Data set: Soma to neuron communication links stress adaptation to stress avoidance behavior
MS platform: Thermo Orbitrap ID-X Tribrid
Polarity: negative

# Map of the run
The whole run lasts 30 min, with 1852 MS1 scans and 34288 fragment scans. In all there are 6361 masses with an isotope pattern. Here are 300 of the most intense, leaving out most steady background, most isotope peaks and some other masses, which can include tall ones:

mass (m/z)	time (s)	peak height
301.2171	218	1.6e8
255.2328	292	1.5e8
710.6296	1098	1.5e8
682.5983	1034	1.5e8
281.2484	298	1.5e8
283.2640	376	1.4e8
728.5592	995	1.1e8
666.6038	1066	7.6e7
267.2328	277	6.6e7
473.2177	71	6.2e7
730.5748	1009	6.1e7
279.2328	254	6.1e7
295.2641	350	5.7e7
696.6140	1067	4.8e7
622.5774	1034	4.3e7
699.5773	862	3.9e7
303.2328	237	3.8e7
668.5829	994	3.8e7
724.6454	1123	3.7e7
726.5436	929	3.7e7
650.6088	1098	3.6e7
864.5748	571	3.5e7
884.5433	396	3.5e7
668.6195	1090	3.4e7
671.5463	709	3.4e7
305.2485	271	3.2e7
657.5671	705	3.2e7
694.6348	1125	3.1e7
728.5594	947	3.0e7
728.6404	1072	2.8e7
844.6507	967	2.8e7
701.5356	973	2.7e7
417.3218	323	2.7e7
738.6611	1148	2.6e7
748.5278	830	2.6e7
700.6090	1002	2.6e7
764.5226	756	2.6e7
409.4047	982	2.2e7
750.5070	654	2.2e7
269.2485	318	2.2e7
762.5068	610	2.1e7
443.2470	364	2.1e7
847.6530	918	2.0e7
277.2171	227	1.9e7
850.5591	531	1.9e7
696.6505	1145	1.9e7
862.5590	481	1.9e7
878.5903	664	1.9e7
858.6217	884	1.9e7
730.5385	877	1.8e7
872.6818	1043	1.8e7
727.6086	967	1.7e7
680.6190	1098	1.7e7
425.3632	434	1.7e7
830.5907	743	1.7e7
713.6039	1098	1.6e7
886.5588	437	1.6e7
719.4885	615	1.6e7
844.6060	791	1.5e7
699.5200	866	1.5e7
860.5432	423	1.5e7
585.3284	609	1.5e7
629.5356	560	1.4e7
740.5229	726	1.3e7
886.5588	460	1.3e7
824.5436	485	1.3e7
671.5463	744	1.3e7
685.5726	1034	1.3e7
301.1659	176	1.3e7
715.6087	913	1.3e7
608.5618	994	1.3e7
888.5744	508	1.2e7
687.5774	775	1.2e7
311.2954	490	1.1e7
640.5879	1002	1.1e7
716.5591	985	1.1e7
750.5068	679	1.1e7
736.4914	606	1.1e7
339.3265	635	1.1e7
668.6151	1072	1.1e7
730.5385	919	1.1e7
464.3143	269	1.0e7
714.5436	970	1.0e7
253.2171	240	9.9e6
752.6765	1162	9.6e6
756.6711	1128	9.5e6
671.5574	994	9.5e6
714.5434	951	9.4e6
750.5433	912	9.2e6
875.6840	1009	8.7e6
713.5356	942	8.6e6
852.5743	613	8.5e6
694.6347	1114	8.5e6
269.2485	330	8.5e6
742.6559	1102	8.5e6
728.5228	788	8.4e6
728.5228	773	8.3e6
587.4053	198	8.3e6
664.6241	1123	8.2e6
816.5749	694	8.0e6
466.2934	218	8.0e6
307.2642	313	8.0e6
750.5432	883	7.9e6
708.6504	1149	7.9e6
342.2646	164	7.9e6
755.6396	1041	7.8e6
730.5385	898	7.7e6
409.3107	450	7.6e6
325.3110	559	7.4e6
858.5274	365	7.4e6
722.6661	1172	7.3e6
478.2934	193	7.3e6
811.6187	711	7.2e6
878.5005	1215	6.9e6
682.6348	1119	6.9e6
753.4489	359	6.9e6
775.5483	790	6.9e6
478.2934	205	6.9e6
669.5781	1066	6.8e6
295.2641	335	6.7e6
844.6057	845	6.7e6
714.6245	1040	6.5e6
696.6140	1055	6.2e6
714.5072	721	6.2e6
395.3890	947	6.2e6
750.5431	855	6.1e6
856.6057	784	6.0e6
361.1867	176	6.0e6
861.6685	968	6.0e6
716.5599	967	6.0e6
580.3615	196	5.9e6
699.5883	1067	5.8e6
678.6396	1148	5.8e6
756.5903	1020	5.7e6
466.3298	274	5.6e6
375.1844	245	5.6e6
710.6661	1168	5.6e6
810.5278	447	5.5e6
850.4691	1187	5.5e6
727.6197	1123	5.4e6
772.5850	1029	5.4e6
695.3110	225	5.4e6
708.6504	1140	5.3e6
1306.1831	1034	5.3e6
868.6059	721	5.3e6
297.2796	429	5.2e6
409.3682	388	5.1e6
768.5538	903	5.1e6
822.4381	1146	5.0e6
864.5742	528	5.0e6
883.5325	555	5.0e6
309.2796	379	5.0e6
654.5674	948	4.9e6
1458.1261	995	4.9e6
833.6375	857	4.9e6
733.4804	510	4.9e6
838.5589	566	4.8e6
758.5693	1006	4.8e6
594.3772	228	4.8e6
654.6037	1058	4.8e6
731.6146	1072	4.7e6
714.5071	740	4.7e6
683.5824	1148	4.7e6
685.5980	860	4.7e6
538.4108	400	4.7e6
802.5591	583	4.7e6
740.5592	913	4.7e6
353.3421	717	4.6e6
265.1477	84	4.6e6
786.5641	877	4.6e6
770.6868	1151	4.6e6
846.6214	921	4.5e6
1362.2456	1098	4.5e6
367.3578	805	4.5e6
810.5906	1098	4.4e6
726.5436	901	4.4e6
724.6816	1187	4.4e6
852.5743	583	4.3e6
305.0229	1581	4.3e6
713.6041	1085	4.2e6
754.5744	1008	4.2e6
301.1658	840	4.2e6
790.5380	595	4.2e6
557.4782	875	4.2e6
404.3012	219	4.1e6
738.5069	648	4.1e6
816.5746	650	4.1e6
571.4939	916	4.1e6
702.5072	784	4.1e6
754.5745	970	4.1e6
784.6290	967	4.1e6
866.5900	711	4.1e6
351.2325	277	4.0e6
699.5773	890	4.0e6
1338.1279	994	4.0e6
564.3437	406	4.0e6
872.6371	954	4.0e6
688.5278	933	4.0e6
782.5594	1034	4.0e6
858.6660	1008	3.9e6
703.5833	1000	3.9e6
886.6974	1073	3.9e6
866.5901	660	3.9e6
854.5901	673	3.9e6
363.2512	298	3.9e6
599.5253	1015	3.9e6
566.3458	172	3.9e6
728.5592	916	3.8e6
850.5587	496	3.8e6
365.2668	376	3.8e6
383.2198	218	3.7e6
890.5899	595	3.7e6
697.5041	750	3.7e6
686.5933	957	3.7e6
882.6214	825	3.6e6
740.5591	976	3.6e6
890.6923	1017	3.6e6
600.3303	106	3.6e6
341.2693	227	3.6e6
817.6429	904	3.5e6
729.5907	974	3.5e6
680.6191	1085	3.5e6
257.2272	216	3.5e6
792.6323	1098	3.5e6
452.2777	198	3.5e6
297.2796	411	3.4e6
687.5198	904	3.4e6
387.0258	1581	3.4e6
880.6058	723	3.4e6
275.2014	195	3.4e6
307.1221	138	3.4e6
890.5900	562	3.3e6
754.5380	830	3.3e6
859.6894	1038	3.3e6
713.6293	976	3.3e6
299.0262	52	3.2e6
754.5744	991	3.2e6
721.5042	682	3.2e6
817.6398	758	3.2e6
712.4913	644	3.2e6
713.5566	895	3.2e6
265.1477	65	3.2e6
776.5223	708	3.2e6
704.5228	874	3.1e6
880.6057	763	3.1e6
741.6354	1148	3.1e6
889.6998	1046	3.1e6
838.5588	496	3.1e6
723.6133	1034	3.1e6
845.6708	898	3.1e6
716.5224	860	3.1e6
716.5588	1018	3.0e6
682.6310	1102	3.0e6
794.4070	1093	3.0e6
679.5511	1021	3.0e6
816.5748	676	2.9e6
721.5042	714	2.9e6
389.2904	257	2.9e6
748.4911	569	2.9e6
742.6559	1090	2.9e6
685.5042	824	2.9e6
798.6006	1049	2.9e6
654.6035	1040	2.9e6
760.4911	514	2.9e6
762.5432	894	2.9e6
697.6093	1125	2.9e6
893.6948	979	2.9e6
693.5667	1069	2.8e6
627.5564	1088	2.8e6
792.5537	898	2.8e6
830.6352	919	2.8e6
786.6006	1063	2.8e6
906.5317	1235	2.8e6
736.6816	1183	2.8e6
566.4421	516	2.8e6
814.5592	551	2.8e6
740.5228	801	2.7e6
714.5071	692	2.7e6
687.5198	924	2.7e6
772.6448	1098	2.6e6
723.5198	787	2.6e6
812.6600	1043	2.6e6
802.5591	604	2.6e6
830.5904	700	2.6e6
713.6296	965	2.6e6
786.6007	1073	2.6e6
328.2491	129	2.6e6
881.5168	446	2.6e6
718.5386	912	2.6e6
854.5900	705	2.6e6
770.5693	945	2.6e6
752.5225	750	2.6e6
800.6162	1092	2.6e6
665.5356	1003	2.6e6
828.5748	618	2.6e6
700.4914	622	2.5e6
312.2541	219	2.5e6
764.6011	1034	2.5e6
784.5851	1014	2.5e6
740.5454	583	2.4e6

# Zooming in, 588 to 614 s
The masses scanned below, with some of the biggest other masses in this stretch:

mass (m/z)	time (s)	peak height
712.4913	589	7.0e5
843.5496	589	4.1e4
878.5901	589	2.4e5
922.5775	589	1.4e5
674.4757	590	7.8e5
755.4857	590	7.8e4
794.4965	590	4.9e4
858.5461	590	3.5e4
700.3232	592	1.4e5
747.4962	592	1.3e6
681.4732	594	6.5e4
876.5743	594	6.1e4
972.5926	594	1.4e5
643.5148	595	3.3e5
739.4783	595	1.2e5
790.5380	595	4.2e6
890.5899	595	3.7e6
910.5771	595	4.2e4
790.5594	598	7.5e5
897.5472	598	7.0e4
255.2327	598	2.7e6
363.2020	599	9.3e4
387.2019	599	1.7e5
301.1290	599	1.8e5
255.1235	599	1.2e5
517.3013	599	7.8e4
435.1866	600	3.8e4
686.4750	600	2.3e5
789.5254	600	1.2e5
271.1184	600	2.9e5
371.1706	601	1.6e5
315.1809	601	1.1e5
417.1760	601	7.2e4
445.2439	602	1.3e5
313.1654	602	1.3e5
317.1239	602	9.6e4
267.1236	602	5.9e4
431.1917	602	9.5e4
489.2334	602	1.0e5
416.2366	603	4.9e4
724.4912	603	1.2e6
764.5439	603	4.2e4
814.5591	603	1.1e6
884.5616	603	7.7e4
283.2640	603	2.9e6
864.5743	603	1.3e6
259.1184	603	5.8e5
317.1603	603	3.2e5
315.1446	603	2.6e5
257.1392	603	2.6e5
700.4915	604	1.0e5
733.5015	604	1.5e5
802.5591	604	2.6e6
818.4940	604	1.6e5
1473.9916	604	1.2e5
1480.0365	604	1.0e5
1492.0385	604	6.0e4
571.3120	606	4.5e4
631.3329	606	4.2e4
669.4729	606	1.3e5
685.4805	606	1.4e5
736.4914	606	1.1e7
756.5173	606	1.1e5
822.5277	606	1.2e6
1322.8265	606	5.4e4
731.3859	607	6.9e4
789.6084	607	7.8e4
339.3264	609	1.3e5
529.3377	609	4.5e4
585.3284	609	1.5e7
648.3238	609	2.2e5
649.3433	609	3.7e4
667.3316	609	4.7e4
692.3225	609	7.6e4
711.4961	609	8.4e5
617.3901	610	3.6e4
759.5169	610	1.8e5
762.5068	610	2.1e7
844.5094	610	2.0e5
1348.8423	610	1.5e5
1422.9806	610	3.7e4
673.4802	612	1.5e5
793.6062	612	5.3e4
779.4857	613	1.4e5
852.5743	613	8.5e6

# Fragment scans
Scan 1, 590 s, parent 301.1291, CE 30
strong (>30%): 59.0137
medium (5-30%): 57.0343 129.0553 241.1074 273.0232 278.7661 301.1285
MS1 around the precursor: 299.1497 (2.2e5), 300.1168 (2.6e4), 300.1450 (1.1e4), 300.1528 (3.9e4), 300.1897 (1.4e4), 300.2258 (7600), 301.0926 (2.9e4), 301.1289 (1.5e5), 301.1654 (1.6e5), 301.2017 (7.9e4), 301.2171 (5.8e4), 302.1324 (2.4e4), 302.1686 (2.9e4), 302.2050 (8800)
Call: Best ion formula, uncertain: C14H21O7-. The spectrum may be mixed.
Assigned peaks:
  301.1285 C14H21O7- precursor
  241.1074 C12H17O5-
  129.0553 C6H9O3-
  59.0137 C2H3O2-
  57.0343 C3H5O-

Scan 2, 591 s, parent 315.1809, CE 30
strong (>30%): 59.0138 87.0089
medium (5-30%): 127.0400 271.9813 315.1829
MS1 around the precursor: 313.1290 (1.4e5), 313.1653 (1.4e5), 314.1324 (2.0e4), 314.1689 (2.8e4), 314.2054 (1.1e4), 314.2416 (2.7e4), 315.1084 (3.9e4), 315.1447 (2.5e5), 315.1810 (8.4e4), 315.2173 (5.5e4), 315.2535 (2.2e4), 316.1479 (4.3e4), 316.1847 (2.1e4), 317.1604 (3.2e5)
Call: Composition C16H27O6-; not identified further.
Assigned peaks:
  315.1829 C16H27O6- precursor
  127.0400 C6H7O3-
  87.0089 C3H3O3-
  59.0138 C2H3O2-

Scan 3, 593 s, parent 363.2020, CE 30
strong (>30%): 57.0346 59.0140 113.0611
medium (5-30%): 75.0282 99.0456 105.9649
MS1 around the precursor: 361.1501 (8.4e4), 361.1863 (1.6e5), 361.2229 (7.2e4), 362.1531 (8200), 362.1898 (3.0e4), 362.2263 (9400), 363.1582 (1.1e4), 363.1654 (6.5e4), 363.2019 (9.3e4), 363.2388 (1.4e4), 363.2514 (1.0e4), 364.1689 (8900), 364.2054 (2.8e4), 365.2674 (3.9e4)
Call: Composition C17H31O8-; not identified further.
Assigned peaks:
  113.0611 C6H9O2-
  99.0456 C5H7O2-
  59.0140 C2H3O2-
  57.0346 C3H5O-

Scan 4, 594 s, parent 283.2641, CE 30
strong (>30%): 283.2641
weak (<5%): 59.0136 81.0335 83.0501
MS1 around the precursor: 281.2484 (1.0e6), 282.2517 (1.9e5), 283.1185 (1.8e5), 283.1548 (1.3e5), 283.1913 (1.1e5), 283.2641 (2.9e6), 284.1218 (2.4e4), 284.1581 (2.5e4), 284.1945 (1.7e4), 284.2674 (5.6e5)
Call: Composition C18H35O2-; not identified further. Possibly formed in the source.
Assigned peaks:
  283.2641 C18H35O2- precursor
  83.0501 C5H7O-
  59.0136 C2H3O2-

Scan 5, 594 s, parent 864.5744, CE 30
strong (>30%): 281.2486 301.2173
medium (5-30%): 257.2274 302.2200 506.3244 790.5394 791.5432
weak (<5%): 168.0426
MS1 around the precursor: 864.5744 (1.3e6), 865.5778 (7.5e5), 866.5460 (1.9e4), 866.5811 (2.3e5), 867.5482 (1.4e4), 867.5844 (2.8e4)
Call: Level 3: PC 18:1_20:5 | C46H80NO8P | [M+CH3COO]-.
Assigned peaks:
  790.5394 C45H77NO8P-
  506.3244 C25H49NO7P-
  301.2173 C20H29O2-
  281.2486 C18H33O2-
  257.2274 C19H29-
  168.0426 C4H11NO4P-

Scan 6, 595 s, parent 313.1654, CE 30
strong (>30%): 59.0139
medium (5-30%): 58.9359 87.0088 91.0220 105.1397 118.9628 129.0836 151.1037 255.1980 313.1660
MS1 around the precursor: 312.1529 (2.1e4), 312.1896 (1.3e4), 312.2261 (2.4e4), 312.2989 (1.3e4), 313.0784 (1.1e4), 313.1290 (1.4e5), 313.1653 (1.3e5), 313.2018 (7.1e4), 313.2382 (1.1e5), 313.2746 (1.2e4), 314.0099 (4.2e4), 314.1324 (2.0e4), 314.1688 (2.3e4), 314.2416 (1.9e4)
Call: Best ion formula, uncertain: C16H25O6-. This scan alone may not settle the call. The spectrum may be mixed.
Assigned peaks:
  313.1660 C16H25O6- precursor
  87.0088 C3H3O3-
  59.0139 C2H3O2-

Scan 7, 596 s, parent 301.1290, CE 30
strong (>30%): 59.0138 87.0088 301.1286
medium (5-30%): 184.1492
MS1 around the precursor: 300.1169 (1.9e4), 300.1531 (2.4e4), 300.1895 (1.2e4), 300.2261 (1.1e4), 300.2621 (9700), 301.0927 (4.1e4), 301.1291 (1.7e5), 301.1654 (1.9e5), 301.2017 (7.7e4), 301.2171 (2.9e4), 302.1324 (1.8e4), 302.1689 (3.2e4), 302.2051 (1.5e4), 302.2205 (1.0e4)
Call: Best ion formula, uncertain: C14H21O7-. The spectrum may be mixed.
Assigned peaks:
  301.1286 C14H21O7- precursor
  87.0088 C3H3O3-
  59.0138 C2H3O2-

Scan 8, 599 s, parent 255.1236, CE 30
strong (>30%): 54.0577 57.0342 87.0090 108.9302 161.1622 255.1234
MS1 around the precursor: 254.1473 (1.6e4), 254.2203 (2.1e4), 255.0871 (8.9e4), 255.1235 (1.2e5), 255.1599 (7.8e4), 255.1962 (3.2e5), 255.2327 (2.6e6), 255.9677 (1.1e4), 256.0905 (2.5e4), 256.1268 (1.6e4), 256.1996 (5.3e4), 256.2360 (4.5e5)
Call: Best ion formula, uncertain: C13H19O5-. The spectrum may be mixed.

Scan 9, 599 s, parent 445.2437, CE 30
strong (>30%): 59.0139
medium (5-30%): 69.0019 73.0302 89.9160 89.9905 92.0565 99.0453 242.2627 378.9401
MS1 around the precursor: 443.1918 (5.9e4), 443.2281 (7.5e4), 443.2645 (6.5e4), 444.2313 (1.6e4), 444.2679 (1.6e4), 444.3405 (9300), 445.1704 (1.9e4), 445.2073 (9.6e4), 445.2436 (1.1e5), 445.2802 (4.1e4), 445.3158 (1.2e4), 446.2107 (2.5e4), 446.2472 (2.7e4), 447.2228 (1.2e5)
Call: Best ion formula, uncertain: C22H37O9-. This scan alone may not settle the call. The spectrum may be mixed.
Assigned peaks:
  99.0453 C5H7O2-
  73.0302 C3H5O2-
  59.0139 C2H3O2-

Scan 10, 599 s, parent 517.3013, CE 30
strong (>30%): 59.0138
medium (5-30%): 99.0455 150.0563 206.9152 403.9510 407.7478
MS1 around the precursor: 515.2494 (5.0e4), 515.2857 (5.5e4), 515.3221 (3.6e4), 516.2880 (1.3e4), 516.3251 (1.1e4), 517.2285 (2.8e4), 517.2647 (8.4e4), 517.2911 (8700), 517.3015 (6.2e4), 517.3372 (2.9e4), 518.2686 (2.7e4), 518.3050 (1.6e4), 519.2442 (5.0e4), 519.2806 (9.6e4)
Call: Best ion formula, uncertain: C26H45O10-. Another ion of the same compound would help confirm this. The spectrum may be mixed.
Assigned peaks:
  99.0455 C5H7O2-
  59.0138 C2H3O2-

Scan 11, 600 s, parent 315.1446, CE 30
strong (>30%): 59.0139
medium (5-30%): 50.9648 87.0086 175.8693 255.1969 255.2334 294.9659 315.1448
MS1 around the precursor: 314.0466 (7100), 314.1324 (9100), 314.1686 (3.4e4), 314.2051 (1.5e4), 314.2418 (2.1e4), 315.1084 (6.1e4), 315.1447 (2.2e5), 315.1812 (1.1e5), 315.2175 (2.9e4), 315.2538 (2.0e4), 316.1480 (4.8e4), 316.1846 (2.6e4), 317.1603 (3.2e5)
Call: Composition C15H23O7-; not identified further. This scan alone may not settle the call. The spectrum may be mixed.
Assigned peaks:
  315.1448 C15H23O7- precursor
  87.0086 C3H3O3-
  59.0139 C2H3O2-

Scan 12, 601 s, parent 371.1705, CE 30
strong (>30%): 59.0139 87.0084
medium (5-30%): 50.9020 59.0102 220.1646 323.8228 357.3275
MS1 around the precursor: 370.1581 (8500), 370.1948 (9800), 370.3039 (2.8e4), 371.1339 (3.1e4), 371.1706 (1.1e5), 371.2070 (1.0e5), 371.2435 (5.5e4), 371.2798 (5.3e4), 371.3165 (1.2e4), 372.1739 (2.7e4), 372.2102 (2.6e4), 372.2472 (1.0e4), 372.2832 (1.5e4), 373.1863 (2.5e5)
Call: Composition C18H27O8-; not identified further. This scan alone may not settle the call. The spectrum may be mixed.
Assigned peaks:
  87.0084 C3H3O3-
  59.0139 C2H3O2-

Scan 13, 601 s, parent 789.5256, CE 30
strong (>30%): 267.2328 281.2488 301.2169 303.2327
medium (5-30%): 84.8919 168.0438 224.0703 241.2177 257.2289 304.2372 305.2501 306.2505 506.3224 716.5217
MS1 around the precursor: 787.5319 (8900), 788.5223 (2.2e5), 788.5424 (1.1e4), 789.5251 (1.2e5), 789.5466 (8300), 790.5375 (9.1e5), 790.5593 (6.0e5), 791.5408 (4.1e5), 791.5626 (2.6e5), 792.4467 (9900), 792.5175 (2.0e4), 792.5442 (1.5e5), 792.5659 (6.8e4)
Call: Likely the lipid PE 40:7 (C45H76NO8P, [M-H]-). What was isolated is the M+1 isotope of that ion.

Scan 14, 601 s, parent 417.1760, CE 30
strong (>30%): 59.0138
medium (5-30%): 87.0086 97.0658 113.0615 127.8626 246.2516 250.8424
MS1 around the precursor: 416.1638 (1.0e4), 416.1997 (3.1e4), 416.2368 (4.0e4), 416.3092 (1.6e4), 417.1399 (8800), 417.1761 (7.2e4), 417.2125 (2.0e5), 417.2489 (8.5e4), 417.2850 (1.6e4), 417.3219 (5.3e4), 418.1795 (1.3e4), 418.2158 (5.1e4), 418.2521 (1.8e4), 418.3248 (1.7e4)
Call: Composition C19H29O10-; not identified further. This scan alone may not settle the call. The spectrum may be mixed.
Assigned peaks:
  113.0615 C6H9O2-
  97.0658 C6H9O-
  87.0086 C3H3O3-
  59.0138 C2H3O2-

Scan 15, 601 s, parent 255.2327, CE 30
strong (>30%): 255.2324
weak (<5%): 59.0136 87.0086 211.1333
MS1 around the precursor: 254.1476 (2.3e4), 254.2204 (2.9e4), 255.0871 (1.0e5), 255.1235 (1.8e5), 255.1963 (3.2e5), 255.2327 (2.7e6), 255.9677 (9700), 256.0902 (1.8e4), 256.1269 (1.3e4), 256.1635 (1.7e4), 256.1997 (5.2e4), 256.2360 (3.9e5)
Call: Best ion formula, uncertain: C16H31O2-. Possibly formed in the source.

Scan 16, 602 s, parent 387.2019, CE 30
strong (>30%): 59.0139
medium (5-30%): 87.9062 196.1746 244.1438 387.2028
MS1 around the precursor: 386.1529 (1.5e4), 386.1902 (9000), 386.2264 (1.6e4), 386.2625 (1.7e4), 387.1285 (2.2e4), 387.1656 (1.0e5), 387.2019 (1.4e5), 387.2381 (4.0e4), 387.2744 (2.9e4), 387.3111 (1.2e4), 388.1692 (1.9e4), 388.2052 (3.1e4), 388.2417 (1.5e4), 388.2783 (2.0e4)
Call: Best ion formula, uncertain: C19H31O8-. The spectrum may be mixed.
Assigned peaks:
  387.2028 C19H31O8- precursor
  59.0139 C2H3O2-

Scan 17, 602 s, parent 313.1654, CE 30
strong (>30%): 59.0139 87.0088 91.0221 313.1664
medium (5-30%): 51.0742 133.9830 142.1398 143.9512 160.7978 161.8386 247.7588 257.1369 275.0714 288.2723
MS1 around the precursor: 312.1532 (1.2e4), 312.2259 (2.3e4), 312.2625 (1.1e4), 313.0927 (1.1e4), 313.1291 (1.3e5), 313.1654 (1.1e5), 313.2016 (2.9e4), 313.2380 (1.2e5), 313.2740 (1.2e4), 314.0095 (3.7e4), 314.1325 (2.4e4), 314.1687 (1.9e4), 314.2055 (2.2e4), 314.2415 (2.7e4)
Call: Best ion formula, uncertain: C16H25O6-. This scan alone may not settle the call. The spectrum may be mixed.

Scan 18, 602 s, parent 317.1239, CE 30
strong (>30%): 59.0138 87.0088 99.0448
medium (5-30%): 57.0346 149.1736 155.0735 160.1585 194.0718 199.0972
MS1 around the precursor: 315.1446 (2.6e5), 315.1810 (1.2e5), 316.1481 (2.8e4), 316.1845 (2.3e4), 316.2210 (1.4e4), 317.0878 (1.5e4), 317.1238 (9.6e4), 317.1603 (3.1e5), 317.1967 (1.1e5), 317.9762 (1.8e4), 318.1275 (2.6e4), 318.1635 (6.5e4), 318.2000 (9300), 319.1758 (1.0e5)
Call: Composition C14H21O8-; not identified further. This scan alone may not settle the call. The spectrum may be mixed.
Assigned peaks:
  199.0972 C10H15O4-
  99.0448 C5H7O2-
  87.0088 C3H3O3-
  59.0138 C2H3O2-
  57.0346 C3H5O-

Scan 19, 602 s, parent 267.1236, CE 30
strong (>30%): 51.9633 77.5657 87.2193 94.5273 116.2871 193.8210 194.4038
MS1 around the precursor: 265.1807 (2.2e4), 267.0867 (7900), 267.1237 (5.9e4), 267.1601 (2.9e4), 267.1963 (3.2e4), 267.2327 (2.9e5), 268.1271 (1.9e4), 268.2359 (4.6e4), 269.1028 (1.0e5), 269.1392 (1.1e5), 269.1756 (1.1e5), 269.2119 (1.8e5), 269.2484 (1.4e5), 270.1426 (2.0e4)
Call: Best ion formula, uncertain: C14H19O5-. Another ion of the same compound would help confirm this. The spectrum may be mixed.

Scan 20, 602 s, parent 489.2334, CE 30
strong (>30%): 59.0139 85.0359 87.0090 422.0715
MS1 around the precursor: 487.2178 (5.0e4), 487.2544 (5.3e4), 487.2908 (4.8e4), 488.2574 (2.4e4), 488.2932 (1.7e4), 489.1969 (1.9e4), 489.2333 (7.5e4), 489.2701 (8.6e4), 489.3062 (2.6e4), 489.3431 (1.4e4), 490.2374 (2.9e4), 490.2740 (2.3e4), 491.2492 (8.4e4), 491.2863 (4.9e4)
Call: Best ion formula, uncertain: C23H37O11-. This scan alone may not settle the call. The spectrum may be mixed.
Assigned peaks:
  87.0090 C3H3O3-
  59.0139 C2H3O2-

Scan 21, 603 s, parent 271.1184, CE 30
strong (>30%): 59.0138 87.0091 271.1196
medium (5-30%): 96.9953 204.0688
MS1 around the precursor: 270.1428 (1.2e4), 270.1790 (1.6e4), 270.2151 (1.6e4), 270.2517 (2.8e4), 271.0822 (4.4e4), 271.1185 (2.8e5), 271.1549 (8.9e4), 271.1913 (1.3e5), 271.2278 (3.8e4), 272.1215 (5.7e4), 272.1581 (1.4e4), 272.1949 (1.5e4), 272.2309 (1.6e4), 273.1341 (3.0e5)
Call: Best ion formula, uncertain: C13H19O6-. The spectrum may be mixed.
Assigned peaks:
  271.1196 C13H19O6- precursor
  87.0091 C3H3O3-
  59.0138 C2H3O2-

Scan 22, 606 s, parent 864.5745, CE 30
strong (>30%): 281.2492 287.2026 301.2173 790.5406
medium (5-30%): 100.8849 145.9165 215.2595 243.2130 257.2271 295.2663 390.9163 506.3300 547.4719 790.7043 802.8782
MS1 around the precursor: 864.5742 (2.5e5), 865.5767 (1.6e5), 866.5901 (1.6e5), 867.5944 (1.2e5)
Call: Level 3: PC 18:1_20:5 | C46H80NO8P | [M+CH3COO]-.
Assigned peaks:
  790.5406 C45H77NO8P-
  547.4719 C35H63O4-
  301.2173 C20H29O2-
  281.2492 C18H33O2-
  257.2271 C19H29-

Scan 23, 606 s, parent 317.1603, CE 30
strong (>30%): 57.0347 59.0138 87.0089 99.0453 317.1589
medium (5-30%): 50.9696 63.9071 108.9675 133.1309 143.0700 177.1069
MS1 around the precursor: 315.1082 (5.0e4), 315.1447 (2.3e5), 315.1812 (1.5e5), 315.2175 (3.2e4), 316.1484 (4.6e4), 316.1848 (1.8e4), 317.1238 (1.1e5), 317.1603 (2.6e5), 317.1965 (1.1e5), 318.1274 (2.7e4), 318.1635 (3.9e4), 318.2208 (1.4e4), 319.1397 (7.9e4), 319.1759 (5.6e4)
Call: Composition C15H25O7-; not identified further.
Assigned peaks:
  317.1589 C15H25O7- precursor
  99.0453 C5H7O2-
  87.0089 C3H3O3-
  59.0138 C2H3O2-
  57.0347 C3H5O-

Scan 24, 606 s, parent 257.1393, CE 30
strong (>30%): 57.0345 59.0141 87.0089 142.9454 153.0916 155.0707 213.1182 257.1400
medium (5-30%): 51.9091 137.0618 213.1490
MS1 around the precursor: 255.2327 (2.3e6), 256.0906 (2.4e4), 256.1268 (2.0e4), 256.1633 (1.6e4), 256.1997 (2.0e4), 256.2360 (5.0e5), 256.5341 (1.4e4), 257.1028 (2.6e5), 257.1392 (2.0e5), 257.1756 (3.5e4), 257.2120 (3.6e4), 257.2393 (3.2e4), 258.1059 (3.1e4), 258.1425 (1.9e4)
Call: Composition C13H21O5-; not identified further.
Assigned peaks:
  257.1400 C13H21O5- precursor
  213.1490 C12H21O3-
  155.0707 C8H11O3-
  153.0916 C9H13O2-
  87.0089 C3H3O3-
  59.0141 C2H3O2-
  57.0345 C3H5O-

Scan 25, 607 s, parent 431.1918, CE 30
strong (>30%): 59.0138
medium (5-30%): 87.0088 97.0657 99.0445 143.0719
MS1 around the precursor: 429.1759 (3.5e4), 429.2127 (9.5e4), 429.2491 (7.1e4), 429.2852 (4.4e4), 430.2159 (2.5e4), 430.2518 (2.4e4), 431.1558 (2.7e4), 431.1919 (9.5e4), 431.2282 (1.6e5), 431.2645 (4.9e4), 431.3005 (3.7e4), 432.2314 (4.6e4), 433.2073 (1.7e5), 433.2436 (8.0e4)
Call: Composition C20H31O10-; not identified further.
Assigned peaks:
  143.0719 C7H11O3-
  99.0445 C5H7O2-
  97.0657 C6H9O-
  87.0088 C3H3O3-
  59.0138 C2H3O2-

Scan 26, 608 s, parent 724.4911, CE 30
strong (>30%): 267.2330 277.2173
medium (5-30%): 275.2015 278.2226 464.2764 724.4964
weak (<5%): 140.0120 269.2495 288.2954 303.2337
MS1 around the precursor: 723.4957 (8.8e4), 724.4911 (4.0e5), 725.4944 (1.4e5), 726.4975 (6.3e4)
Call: Lipid: PE 17:1_18:3 (C40H72NO8P, [M-H]-).
Assigned peaks:
  724.4964 C40H71NO8P- precursor
  303.2337 C20H31O2-
  277.2173 C18H29O2-
  275.2015 C18H27O2-
  269.2495 C17H33O2-
  267.2330 C17H31O2-
  140.0120 C2H7NO4P-

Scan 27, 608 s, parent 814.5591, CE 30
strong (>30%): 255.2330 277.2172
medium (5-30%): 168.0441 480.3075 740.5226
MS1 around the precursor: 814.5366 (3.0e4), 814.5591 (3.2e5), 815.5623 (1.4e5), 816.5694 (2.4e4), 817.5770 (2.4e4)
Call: Level 3: PC 16:0_18:3 | C42H78NO8P | [M+CH3COO]-.
Assigned peaks:
  740.5226 C41H75NO8P-
  277.2172 C18H29O2-
  255.2330 C16H31O2-

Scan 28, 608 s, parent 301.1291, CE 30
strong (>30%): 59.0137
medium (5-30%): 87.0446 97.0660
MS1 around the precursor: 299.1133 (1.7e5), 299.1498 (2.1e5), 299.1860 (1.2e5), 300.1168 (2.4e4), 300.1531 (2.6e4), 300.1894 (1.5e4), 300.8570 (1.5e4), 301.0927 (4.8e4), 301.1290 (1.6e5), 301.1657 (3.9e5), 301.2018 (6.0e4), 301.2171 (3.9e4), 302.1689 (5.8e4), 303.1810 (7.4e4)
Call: Composition C14H21O7-; not identified further.
Assigned peaks:
  97.0660 C6H9O-
  87.0446 C4H7O2-
  59.0137 C2H3O2-

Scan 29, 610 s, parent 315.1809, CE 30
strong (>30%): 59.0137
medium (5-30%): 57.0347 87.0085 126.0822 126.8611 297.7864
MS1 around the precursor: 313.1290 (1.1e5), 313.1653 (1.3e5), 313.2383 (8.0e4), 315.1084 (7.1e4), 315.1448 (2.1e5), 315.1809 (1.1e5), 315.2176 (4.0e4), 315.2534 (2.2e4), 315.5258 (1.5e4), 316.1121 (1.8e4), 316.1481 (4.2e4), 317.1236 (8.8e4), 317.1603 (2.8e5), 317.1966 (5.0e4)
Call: Composition C16H27O6-; not identified further.
Assigned peaks:
  87.0085 C3H3O3-
  59.0137 C2H3O2-
  57.0347 C3H5O-

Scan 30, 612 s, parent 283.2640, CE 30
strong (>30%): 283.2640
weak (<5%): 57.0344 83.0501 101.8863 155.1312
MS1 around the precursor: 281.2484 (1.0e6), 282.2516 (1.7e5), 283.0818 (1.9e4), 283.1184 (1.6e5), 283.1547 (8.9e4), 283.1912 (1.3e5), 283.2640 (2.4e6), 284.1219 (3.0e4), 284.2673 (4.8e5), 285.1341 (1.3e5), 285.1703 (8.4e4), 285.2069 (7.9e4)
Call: Composition C18H35O2-; not identified further. Possibly formed in the source.
Assigned peaks:
  283.2640 C18H35O2- precursor
  83.0501 C5H7O-
  57.0344 C3H5O-

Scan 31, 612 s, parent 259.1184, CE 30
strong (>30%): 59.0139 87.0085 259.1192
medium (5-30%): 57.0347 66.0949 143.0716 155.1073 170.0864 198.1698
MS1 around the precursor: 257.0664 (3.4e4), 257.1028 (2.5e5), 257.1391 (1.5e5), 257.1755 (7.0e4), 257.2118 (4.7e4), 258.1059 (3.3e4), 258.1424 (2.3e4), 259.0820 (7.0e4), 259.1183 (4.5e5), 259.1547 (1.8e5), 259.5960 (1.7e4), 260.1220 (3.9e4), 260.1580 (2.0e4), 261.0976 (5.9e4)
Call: Composition C12H19O6-; not identified further.
Assigned peaks:
  259.1192 C12H19O6- precursor
  155.1073 C9H15O2-
  143.0716 C7H11O3-
  87.0085 C3H3O3-
  59.0139 C2H3O2-
  57.0347 C3H5O-

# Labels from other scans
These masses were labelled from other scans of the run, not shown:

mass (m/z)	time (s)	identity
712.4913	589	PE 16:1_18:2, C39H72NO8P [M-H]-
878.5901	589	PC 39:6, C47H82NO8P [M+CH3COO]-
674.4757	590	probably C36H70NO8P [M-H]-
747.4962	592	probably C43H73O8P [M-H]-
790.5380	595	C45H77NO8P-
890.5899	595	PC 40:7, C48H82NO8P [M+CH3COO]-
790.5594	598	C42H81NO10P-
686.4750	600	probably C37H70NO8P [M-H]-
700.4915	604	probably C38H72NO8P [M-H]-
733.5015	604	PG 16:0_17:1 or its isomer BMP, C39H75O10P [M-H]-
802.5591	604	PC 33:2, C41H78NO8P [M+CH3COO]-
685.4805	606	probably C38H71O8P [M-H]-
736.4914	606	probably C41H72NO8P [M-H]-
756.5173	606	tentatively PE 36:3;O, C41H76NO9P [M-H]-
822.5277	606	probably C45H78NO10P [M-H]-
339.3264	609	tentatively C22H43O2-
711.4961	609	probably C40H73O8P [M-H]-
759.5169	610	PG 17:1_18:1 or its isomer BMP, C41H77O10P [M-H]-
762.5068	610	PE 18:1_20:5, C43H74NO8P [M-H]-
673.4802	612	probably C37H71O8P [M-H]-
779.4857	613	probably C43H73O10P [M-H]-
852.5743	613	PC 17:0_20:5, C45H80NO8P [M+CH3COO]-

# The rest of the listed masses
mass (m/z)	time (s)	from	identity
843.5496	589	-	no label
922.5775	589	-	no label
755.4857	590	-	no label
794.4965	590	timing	probably [M-H+CH3COONa]- of the molecule that gives 712.4913 (PE 16:1_18:2)
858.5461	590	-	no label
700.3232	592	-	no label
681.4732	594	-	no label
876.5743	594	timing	probably [M+HCOO]- of the molecule that gives 890.5899 (PC 40:7)
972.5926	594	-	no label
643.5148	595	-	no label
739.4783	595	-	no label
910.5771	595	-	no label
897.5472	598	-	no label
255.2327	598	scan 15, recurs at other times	tentatively C16H31O2- (perhaps background, or a peak's tail)
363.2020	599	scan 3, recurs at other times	C17H31O8- (perhaps background, or a peak's tail)
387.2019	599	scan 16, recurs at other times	tentatively C19H31O8- (the spectrum may be mixed) (perhaps background, or a peak's tail)
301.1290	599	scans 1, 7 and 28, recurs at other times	tentatively C14H21O7- (the spectrum may be mixed) (perhaps background, or a peak's tail)
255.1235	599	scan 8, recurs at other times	tentatively C13H19O5- (the spectrum may be mixed) (perhaps background, or a peak's tail)
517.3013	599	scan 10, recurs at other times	tentatively C26H45O10- (the spectrum may be mixed) (perhaps background, or a peak's tail)
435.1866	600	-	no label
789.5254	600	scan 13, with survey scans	probably an isotope peak of 788.5223
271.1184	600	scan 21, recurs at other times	tentatively C13H19O6- (the spectrum may be mixed) (perhaps background, or a peak's tail)
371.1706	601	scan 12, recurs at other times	probably C18H27O8- (the spectrum may be mixed) (perhaps background, or a peak's tail)
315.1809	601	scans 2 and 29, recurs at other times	C16H27O6- (perhaps background, or a peak's tail)
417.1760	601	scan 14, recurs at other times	probably C19H29O10- (the spectrum may be mixed) (perhaps background, or a peak's tail)
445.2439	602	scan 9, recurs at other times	tentatively C22H37O9- (the spectrum may be mixed) (perhaps background, or a peak's tail)
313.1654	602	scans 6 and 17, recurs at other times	tentatively C16H25O6- (the spectrum may be mixed) (perhaps background, or a peak's tail)
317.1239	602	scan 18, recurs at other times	probably C14H21O8- (the spectrum may be mixed) (perhaps background, or a peak's tail)
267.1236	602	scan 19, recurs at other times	tentatively C14H19O5- (the spectrum may be mixed) (perhaps background, or a peak's tail)
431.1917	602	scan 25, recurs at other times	C20H31O10- (perhaps background, or a peak's tail)
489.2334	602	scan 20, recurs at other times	tentatively C23H37O11- (the spectrum may be mixed) (perhaps background, or a peak's tail)
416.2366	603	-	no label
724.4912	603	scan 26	PE 17:1_18:3, C40H72NO8P [M-H]-
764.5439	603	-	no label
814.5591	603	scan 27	PC 16:0_18:3, C42H78NO8P [M+CH3COO]-
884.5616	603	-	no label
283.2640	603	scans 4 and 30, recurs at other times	C18H35O2- (perhaps background, or a peak's tail)
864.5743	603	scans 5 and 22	PC 18:1_20:5, C46H80NO8P [M+CH3COO]-
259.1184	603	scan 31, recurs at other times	C12H19O6- (perhaps background, or a peak's tail)
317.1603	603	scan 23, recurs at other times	C15H25O7- (perhaps background, or a peak's tail)
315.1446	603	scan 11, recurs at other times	probably C15H23O7- (the spectrum may be mixed) (perhaps background, or a peak's tail)
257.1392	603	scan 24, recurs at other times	C13H21O5- (perhaps background, or a peak's tail)
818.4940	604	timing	probably [M-H+CH3COONa]- of the molecule that gives 736.4914 (C41H72NO8P)
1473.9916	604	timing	probably [2M-H]- of the molecule that gives 736.4914 (C41H72NO8P)
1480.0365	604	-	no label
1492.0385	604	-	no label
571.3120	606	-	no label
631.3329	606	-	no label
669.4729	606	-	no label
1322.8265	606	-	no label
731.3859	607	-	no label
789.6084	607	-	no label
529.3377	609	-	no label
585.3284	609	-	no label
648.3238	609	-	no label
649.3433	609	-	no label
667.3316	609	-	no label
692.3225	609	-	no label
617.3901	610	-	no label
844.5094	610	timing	probably [M-H+CH3COONa]- of the molecule that gives 762.5068 (PE 18:1_20:5)
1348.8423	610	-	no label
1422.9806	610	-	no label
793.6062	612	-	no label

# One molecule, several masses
- At 589 s, 2 masses probably come from one molecule, PE 16:1_18:2 (C39H72NO8P): 712.4913 [M-H]- and 794.4965 [M-H+CH3COONa]-.
- At 595 s, 2 masses probably come from one molecule, PC 40:7 (C48H82NO8P): 890.5899 [M+CH3COO]- and 876.5743 [M+HCOO]-.
- At 606 s, 3 masses probably come from one molecule, C41H72NO8P: 736.4914 [M-H]-, 818.4940 [M-H+CH3COONa]- and 1473.9916 [2M-H]-.
- At 610 s, 2 masses probably come from one molecule, PE 18:1_20:5 (C43H74NO8P): 762.5068 [M-H]- and 844.5094 [M-H+CH3COONa]-.